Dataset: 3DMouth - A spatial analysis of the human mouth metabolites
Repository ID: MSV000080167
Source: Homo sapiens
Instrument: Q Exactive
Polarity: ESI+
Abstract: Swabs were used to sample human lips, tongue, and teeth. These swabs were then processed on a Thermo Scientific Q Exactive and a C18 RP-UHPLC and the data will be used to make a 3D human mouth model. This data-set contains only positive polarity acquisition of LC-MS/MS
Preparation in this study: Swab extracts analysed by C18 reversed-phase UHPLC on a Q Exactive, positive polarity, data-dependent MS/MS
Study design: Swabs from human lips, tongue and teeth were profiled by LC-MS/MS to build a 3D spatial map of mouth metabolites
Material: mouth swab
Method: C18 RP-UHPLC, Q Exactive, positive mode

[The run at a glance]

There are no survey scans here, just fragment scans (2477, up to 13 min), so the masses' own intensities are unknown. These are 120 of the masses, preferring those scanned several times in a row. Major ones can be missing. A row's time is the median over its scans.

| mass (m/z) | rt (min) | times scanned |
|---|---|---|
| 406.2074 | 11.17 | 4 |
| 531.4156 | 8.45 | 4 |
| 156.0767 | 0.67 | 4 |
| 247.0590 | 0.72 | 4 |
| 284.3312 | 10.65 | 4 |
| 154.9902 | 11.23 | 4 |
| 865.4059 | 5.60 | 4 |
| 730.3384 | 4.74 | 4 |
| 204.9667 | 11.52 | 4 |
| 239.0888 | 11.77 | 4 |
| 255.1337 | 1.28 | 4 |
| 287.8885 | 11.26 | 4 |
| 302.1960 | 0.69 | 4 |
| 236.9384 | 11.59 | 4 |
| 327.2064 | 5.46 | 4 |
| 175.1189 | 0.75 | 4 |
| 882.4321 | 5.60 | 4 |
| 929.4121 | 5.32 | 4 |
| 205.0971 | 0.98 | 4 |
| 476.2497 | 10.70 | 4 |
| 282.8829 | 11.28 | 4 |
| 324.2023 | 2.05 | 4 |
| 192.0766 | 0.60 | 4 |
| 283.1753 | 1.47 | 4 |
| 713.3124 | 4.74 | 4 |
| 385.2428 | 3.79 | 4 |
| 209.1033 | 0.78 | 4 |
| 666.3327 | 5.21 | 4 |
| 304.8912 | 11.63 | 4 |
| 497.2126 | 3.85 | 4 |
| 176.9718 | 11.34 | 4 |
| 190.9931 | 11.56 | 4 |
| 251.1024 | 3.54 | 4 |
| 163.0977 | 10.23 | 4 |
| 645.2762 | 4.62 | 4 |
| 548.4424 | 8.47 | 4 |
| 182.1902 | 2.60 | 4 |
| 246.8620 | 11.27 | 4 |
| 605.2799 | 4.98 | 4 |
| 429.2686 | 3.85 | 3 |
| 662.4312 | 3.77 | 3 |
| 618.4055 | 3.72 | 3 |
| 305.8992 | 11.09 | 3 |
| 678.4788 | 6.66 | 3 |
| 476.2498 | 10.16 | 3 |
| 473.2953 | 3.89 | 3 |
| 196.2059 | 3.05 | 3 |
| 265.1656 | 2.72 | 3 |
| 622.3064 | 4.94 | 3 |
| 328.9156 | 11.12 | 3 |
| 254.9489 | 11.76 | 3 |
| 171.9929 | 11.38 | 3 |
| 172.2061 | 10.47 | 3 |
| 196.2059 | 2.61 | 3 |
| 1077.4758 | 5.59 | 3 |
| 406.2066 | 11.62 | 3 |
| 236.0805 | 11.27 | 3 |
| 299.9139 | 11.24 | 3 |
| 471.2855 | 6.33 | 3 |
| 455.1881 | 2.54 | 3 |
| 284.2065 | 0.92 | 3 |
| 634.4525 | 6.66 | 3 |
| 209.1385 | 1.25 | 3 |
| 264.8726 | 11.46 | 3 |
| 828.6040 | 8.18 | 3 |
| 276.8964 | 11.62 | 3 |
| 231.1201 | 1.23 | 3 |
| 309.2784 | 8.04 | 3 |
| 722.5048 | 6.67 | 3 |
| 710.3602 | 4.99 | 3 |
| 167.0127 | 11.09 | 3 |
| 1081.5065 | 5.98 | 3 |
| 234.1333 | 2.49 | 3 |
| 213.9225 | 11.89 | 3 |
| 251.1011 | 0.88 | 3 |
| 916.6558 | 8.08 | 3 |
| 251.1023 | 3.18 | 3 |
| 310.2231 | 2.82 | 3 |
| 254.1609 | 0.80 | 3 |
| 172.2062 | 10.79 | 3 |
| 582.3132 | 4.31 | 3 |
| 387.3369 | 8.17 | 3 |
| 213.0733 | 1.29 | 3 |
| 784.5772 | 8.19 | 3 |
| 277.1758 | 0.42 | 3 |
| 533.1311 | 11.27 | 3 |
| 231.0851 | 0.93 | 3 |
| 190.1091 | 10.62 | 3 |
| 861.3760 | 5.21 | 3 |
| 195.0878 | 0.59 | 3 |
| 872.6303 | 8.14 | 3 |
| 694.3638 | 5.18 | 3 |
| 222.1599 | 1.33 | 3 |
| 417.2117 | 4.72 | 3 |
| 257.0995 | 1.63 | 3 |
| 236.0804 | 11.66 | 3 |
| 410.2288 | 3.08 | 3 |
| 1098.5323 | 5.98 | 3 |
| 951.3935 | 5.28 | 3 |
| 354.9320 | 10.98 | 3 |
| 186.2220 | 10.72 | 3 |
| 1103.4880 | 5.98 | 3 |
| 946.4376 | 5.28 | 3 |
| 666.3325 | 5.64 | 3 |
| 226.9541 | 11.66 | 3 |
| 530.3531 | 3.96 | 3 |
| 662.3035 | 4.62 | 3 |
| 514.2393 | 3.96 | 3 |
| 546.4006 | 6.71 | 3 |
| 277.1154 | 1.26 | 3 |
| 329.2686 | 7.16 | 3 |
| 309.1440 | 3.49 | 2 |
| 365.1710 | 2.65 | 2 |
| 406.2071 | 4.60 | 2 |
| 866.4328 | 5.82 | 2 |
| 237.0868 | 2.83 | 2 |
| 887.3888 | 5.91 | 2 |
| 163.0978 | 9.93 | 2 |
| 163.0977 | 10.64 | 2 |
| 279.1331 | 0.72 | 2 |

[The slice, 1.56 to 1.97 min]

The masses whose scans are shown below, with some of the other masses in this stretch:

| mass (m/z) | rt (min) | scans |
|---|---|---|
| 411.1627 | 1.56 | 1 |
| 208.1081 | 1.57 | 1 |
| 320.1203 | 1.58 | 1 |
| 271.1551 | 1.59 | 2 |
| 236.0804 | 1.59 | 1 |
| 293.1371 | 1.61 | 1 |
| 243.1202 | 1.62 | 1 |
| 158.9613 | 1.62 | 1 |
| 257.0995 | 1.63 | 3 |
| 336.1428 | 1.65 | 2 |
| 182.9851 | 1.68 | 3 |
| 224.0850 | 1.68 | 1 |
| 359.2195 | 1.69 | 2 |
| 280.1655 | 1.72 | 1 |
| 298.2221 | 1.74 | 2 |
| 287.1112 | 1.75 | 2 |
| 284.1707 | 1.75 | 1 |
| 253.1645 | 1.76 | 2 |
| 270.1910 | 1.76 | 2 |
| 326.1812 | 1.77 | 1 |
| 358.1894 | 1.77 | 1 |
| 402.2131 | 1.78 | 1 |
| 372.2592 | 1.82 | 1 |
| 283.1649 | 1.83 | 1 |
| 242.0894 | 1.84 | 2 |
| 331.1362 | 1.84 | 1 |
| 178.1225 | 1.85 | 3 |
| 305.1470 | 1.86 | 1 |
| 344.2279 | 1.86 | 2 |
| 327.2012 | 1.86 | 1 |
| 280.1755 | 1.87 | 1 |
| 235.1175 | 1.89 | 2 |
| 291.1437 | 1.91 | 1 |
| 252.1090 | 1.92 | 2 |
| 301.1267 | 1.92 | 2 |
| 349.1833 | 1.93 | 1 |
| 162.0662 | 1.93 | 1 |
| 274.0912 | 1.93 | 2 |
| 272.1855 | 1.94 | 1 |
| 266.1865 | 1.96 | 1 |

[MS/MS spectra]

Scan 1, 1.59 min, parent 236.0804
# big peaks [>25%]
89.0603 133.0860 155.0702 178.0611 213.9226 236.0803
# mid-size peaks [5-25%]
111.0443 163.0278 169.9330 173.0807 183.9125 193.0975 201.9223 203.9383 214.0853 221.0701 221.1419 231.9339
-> Fragments with one fitting formula: 89.0603 C4H9O2+. Formula: undetermined. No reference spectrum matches.

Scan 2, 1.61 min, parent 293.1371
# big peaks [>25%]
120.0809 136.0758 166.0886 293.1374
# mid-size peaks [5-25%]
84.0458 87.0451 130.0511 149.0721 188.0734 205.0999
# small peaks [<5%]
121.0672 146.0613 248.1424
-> Ion C15H18N4NaO+, likely [M+Na]+ of C15H18N4O; structure open. Class: Benzene and substituted derivatives. This ion alone may not settle the call.
Annotated peaks:
- 293.1374 C15H18N4NaO+ precursor
- 149.0721 C8H9N2O+
- 146.0613 C9H8NO+
- 136.0758 C8H10NO+
- 120.0809 C8H10N+
- 84.0458 C4H6NO+

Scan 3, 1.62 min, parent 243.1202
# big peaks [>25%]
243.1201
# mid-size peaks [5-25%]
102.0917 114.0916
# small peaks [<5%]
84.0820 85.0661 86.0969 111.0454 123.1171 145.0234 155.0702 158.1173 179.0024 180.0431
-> Fragments with one fitting formula: 86.0969 C5H12N+. Formula: undetermined. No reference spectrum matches.

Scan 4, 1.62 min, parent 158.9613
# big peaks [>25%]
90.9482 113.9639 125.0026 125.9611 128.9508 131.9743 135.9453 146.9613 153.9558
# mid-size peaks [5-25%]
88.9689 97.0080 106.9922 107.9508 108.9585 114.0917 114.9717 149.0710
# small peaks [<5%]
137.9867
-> Reads as inorganic or metal-containing ion.

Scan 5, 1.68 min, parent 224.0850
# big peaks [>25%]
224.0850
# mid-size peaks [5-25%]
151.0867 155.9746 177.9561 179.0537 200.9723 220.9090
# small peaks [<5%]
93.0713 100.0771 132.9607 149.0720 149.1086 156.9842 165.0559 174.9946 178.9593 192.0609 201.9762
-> Fragments with one fitting formula: 93.0713 C7H9+. Formula: undetermined. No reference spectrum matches.

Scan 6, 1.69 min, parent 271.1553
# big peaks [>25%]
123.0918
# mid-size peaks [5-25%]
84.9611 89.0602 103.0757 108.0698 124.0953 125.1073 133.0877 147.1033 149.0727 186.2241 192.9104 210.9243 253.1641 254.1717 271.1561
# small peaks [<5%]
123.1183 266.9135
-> Appears at about the same time as scan 2, and the two masses fit one molecule, C15H18N4O, as [M+Na]+ there and [M+H]+ here. The ion is then C15H19N4O+.
Structure candidates for C15H18N4O [M+H]+, most likely first:
- 1,3-bis(5-amino-2-methylphenyl)urea, Cc1ccc(N)cc1NC(=O)Nc1cc(N)ccc1C (32%)
- 1,3-bis(3-amino-4-methylphenyl)urea, Cc1ccc(NC(=O)Nc2ccc(C)c(N)c2)cc1N (12%)
- not listed (56%)
Annotated peaks:
- 271.1561 C15H19N4O+ precursor
- 125.1073 C7H13N2+
- 123.1183 C9H15+
- 123.0918 C7H11N2+

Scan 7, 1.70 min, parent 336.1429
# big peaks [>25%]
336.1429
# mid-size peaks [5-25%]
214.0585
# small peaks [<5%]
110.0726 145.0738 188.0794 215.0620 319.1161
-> Ion C16H19N5NaO2+, likely [M+Na]+ of C16H19N5O2; structure open.
Annotated peaks:
- 336.1429 C16H19N5NaO2+ precursor
- 319.1161 C16H16N4NaO2+ loss of NH3
- 214.0585 C9H9N3NaO2+
- 188.0794 C8H11N3NaO+
- 145.0738 C7H10N2Na+

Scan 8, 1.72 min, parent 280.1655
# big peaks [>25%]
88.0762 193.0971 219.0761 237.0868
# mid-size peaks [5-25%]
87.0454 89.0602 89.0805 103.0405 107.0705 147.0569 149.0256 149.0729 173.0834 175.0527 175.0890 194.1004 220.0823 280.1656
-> Best ion formula, uncertain: C14H22N3O3+.
Annotated peaks:
- 280.1656 C14H22N3O3+ precursor
- 193.0971 C10H13N2O2+ loss of C4H9NO
- 147.0569 C8H7N2O+
- 107.0705 C4H11O3+
- 88.0762 C4H10NO+
- 87.0454 C4H7O2+

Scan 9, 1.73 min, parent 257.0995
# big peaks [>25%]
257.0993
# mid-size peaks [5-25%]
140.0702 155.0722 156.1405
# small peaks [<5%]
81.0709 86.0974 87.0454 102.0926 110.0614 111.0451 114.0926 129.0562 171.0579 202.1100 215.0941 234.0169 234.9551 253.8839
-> The ion is C10H18NaO6+. This ion alone may not settle the call.

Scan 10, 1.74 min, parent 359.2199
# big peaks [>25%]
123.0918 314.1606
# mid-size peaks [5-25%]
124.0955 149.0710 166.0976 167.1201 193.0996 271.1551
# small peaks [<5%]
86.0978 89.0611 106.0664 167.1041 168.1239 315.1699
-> Best ion formula, uncertain: C18H27N6O2+.
Annotated peaks:
- 314.1606 C16H20N5O2+ loss of C2H7N
- 271.1551 C15H19N4O+ loss of C3H8N2O
- 166.0976 C8H12N3O+
- 149.0710 C8H9N2O+
- 123.0918 C7H11N2+
- 86.0978 C5H12N+

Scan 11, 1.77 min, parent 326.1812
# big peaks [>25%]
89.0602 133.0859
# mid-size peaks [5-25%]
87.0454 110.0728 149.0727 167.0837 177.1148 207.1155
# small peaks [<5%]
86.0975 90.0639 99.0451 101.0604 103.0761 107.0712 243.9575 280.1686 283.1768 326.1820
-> Ion C13H28NO8+, likely [M+H]+ of C13H27NO8; structure open.
Structure candidates for C13H27NO8 [M+H]+, most likely first:
- NC(=O)OCCOCCOCCOCCOCCOCCO (47%)
- not listed (53%)
Annotated peaks:
- 326.1820 C13H28NO8+ precursor
- 177.1148 C11H15NO+•
- 89.0602 C4H9O2+
- 87.0454 C4H7O2+

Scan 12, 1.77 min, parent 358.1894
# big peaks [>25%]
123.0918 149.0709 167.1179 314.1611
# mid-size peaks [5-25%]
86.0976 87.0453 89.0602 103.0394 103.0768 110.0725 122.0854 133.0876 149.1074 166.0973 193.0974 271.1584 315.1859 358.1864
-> Ion C18H24N5O3+, likely [M+H]+ of C18H23N5O3; structure open. A better scan would help confirm this.
Annotated peaks:
- 358.1864 C18H24N5O3+ precursor
- 314.1611 C16H20N5O2+ loss of C2H4O
- 193.0974 C10H13N2O2+
- 167.1179 C9H15N2O+
- 166.0973 C8H12N3O+
- 149.1074 C9H13N2+
- 149.0709 C8H9N2O+
- 123.0918 C7H11N2+
- 110.0725 C5H8N3+
- 103.0768 C5H11O2+
- 103.0394 C4H7O3+
- 87.0453 C4H7O2+
- 86.0976 C5H12N+

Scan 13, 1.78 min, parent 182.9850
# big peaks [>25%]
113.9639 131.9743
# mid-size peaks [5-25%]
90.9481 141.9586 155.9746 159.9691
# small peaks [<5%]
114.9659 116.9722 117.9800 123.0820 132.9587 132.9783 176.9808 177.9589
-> Reads as inorganic or metal-containing ion.

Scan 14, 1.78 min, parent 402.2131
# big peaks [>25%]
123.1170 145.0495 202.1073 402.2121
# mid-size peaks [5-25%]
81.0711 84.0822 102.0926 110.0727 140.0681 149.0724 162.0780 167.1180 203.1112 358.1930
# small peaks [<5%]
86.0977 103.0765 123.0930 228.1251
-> Ion C19H32NO8+, likely [M+H]+ of C19H31NO8; structure open. Class: Carboxylic acids and derivatives. A better scan would help confirm this.
Structure candidates for C19H31NO8 [M+H]+, most likely first:
- CC1(C)CC(OC(=O)CCC(=O)O)CC(C)(C)N1CCOC(=O)CCC(=O)O (in silico) (20%)
- not listed (80%)
Annotated peaks:
- 402.2121 C19H32NO8+ precursor
- 202.1073 C9H16NO4+
- 145.0495 C6H9O4+
- 123.1170 C9H15+
- 102.0926 C5H12NO+
- 84.0822 C5H10N+
- 81.0711 C6H9+

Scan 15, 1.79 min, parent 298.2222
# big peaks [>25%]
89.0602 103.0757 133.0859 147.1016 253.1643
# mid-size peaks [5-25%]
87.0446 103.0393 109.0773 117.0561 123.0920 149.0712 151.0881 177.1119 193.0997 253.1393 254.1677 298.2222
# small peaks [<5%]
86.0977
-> Best ion formula, uncertain: C13H32NO6+.
Annotated peaks:
- 298.2222 C13H32NO6+ precursor
- 253.1643 C11H25O6+ loss of C2H7N
- 147.1016 C7H15O3+
- 117.0561 C5H9O3+
- 103.0757 C5H11O2+
- 103.0393 C4H7O3+
- 89.0602 C4H9O2+
- 87.0446 C4H7O2+

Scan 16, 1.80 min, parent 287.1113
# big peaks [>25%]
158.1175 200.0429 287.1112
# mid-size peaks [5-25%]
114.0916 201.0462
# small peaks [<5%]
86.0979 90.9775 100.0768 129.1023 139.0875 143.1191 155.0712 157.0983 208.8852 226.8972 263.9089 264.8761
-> Ion C12H16N4NaO3+, likely [M+Na]+ of C12H16N4O3; structure open. This ion alone may not settle the call.
Annotated peaks:
- 287.1112 C12H16N4NaO3+ precursor
- 200.0429 C8H7N3NaO2+ loss of C4H9NO
- 129.1023 C6H13N2O+
- 114.0916 C6H12NO+
- 86.0979 C5H12N+

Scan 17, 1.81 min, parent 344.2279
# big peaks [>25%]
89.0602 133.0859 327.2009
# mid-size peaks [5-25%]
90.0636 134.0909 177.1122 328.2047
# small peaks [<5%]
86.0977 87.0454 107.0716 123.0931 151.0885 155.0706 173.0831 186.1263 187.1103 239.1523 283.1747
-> heptaethylene glycol, OCCOCCOCCOCCOCCOCCOCCO; C14H30O8, [M+NH4]+. No standard was run. Class: Organooxygen compounds.
Structure candidates for C14H30O8 [M+NH4]+, most likely first:
- heptaethylene glycol, OCCOCCOCCOCCOCCOCCOCCO (96%)
- not listed (4%)
Annotated peaks:
- 327.2009 C14H31O8+ loss of NH3
- 283.1747 C12H27O7+ (piece *OCCOCCOCCOCCOCCOCCO)
- 177.1122 C8H17O4+ (piece *CCOCCOCCOCCO)
- 89.0602 C4H9O2+ (piece *CCOCCO)

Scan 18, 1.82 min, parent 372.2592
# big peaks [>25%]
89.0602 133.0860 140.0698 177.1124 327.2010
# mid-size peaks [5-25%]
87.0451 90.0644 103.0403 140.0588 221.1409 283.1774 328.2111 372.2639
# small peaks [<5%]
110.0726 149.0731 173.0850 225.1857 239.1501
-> Best ion formula, uncertain: C16H38NO8+.
Annotated peaks:
- 372.2639 C16H38NO8+ precursor
- 327.2010 C14H31O8+ loss of C2H7N
- 283.1774 C12H27O7+ loss of C4H11NO
- 177.1124 C8H17O4+
- 103.0403 C4H7O3+
- 89.0602 C4H9O2+
- 87.0451 C4H7O2+

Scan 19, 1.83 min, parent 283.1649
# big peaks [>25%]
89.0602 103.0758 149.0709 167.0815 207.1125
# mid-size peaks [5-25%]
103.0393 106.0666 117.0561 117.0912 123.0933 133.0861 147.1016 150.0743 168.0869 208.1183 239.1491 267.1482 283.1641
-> Best ion formula, uncertain: C14H23N2O4+.
Annotated peaks:
- 283.1641 C14H23N2O4+ precursor
- 207.1125 C11H15N2O2+ loss of C3H8O2
- 167.0815 C8H11N2O2+
- 149.0709 C8H9N2O+
- 147.1016 C7H15O3+
- 117.0912 C6H13O2+
- 117.0561 C5H9O3+
- 106.0666 C7H8N+
- 103.0758 C5H11O2+
- 103.0393 C4H7O3+

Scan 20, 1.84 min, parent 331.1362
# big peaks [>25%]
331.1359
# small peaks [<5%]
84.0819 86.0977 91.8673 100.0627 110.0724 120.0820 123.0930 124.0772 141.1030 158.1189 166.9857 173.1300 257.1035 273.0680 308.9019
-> Fragments with one fitting formula: 124.0772 C7H10NO+, 123.0930 C7H11N2+, 120.0820 C8H10N+, 86.0977 C5H12N+, 84.0819 C5H10N+. Formula: undetermined. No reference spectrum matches.

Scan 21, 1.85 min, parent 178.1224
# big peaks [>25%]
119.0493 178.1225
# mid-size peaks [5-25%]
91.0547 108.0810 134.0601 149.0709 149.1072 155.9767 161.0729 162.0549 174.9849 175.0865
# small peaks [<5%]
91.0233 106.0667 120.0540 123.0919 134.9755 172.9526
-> Ion C11H16NO+, likely [M+H]+ of C11H15NO; structure open.
Annotated peaks:
- 178.1225 C11H16NO+ precursor
- 134.0601 C8H8NO+ loss of C3H8
- 119.0493 C8H7O+ loss of C3H9N
- 108.0810 C7H10N+ loss of C4H6O
- 91.0547 C7H7+ loss of C4H9NO

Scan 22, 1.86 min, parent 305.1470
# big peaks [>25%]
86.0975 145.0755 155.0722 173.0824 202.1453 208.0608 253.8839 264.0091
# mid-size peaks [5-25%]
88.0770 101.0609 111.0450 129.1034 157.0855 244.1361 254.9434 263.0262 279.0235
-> Fragments with one fitting formula: 129.1034 C6H13N2O+, 111.0450 C6H7O2+, 101.0609 C5H9O2+, 88.0770 C4H10NO+, 86.0975 C5H12N+. Formula: undetermined. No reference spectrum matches.

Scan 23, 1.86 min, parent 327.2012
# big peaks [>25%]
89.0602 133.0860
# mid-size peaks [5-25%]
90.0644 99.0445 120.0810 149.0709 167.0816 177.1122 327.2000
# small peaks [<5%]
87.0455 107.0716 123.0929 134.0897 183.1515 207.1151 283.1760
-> Appears at about the same time as scan 17, and the two masses fit one molecule, C14H30O8, as [M+NH4]+ there and [M+H]+ here. Without that clue: Fragments with one fitting formula: 120.0810 C8H10N+, 89.0602 C4H9O2+. Ranked ion formulas (unconfirmed): C14H31O8+ 0.48. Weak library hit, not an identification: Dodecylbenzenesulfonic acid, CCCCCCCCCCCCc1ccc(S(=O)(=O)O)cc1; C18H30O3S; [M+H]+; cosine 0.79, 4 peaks.

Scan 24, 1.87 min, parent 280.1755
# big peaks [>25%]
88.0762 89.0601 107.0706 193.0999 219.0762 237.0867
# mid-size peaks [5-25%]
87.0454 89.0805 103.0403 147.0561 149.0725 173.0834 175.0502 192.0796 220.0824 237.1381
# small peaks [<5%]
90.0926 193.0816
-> Best ion formula, uncertain: C12H26NO6+. Some main peaks are unassigned, so the spectrum may be mixed.

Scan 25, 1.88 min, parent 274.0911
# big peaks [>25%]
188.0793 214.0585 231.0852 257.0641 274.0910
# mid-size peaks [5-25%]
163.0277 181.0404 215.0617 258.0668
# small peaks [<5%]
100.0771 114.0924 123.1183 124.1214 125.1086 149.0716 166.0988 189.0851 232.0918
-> Best ion formula, uncertain: C10H13N5NaO3+.
Annotated peaks:
- 274.0910 C10H13N5NaO3+ precursor
- 257.0641 C10H10N4NaO3+ loss of NH3
- 231.0852 C9H12N4NaO2+ loss of HNCO
- 214.0585 C9H9N3NaO2+ loss of CH4N2O
- 166.0988 C8H12N3O+
- 149.0716 C8H9N2O+
- 114.0924 C6H12NO+
- 100.0771 C5H10NO+

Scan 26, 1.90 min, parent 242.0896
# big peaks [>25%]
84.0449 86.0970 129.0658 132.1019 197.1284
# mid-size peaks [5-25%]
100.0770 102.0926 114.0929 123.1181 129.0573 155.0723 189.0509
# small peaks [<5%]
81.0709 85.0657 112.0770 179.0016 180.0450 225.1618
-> Fragments with one fitting formula: 129.0658 C5H9N2O2+, 102.0926 C5H12NO+, 100.0770 C5H10NO+, 86.0970 C5H12N+, 84.0449 C4H6NO+. Formula: undetermined. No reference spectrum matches.

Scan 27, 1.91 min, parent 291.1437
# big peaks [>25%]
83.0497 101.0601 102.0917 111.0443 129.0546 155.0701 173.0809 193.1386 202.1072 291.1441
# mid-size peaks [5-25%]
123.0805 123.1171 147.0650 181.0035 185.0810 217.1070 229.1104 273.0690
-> Ion C13H23O7+, likely [M+H]+ of C13H22O7; structure open.
Annotated peaks:
- 291.1441 C13H23O7+ precursor
- 217.1070 C10H17O5+ loss of C3H6O2
- 185.0810 C9H13O4+
- 147.0650 C6H11O4+
- 129.0546 C6H9O3+
- 123.1171 C9H15+
- 123.0805 C8H11O+
- 111.0443 C6H7O2+
- 101.0601 C5H9O2+
- 83.0497 C5H7O+

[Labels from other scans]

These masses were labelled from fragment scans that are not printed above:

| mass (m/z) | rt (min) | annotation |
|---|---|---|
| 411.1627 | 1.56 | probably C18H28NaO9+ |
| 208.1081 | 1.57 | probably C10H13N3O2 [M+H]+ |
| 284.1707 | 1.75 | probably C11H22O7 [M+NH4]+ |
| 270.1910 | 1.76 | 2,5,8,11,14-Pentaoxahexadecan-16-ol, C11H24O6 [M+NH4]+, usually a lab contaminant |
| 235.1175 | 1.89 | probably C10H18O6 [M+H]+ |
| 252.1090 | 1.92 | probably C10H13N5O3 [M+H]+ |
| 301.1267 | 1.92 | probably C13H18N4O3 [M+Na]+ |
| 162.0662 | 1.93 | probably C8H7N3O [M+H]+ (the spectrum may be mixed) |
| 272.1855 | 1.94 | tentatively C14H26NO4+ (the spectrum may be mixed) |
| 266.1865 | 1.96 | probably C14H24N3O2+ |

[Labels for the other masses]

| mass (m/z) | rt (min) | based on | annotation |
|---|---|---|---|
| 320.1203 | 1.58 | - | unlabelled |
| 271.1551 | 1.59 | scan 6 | probably C15H18N4O [M+H]+ |
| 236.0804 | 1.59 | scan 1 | unlabelled |
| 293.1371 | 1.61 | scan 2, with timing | probably [M+Na]+ of the molecule that gives 271.1551 (C15H18N4O) |
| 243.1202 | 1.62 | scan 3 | unlabelled |
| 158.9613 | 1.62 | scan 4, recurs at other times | probably an inorganic or metal-containing ion (perhaps background, or a peak's tail) |
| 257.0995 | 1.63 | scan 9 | probably C10H18NaO6+ |
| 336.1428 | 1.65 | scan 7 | probably C16H19N5O2 [M+Na]+ |
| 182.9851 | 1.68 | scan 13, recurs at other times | probably an inorganic or metal-containing ion (perhaps background, or a peak's tail) |
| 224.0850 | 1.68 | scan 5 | unlabelled |
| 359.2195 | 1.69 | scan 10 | tentatively C18H27N6O2+ |
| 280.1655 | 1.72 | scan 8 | tentatively C14H22N3O3+ |
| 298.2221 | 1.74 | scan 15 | tentatively C13H32NO6+, in a PEG-type series, so probably a contaminant |
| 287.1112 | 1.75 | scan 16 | probably C12H16N4O3 [M+Na]+ |
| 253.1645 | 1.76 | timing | probably [M+H]+ of the molecule that gives 270.1910 (2,5,8,11,14-Pentaoxahexadecan-16-ol), usually a lab contaminant |
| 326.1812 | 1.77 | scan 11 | probably C13H27NO8 [M+H]+ |
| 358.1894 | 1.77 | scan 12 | probably C18H23N5O3 [M+H]+ |
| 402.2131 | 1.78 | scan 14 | probably C19H31NO8 [M+H]+ |
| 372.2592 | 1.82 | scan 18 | tentatively C16H38NO8+, in a PEG-type series, so probably a contaminant |
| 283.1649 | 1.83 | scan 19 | tentatively C14H23N2O4+ |
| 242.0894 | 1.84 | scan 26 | unlabelled |
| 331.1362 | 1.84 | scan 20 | unlabelled |
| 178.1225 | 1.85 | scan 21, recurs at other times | probably C11H15NO [M+H]+ (perhaps background, or a peak's tail) |
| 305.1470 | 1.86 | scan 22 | unlabelled |
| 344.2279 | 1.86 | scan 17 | heptaethylene glycol, C14H30O8 [M+NH4]+, usually a lab contaminant |
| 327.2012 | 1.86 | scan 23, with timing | probably [M+H]+ of the molecule that gives 344.2279 (heptaethylene glycol), usually a lab contaminant |
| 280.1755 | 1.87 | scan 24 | tentatively C12H26NO6+ (the spectrum may be mixed) |
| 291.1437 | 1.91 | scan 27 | probably C13H22O7 [M+H]+ |
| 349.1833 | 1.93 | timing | probably [M+Na]+ of the molecule that gives 344.2279 (heptaethylene glycol), usually a lab contaminant |
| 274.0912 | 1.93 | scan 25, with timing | probably [M+Na]+ of the molecule that gives 252.1090 (C10H13N5O3) |

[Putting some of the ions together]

- At 1.59 min, 2 masses probably come from one molecule, C15H18N4O: 271.1551 [M+H]+ and 293.1371 [M+Na]+.
- At 1.76 min, 2 masses probably come from one molecule, 2,5,8,11,14-Pentaoxahexadecan-16-ol (C11H24O6), usually a lab contaminant: 270.1910 [M+NH4]+ and 253.1645 [M+H]+.
- At 1.86 min, 3 masses probably come from one molecule, heptaethylene glycol (C14H30O8), usually a lab contaminant: 344.2279 [M+NH4]+, 327.2012 [M+H]+ and 349.1833 [M+Na]+.
- At 1.92 min, 2 masses probably come from one molecule, C10H13N5O3: 252.1090 [M+H]+ and 274.0912 [M+Na]+.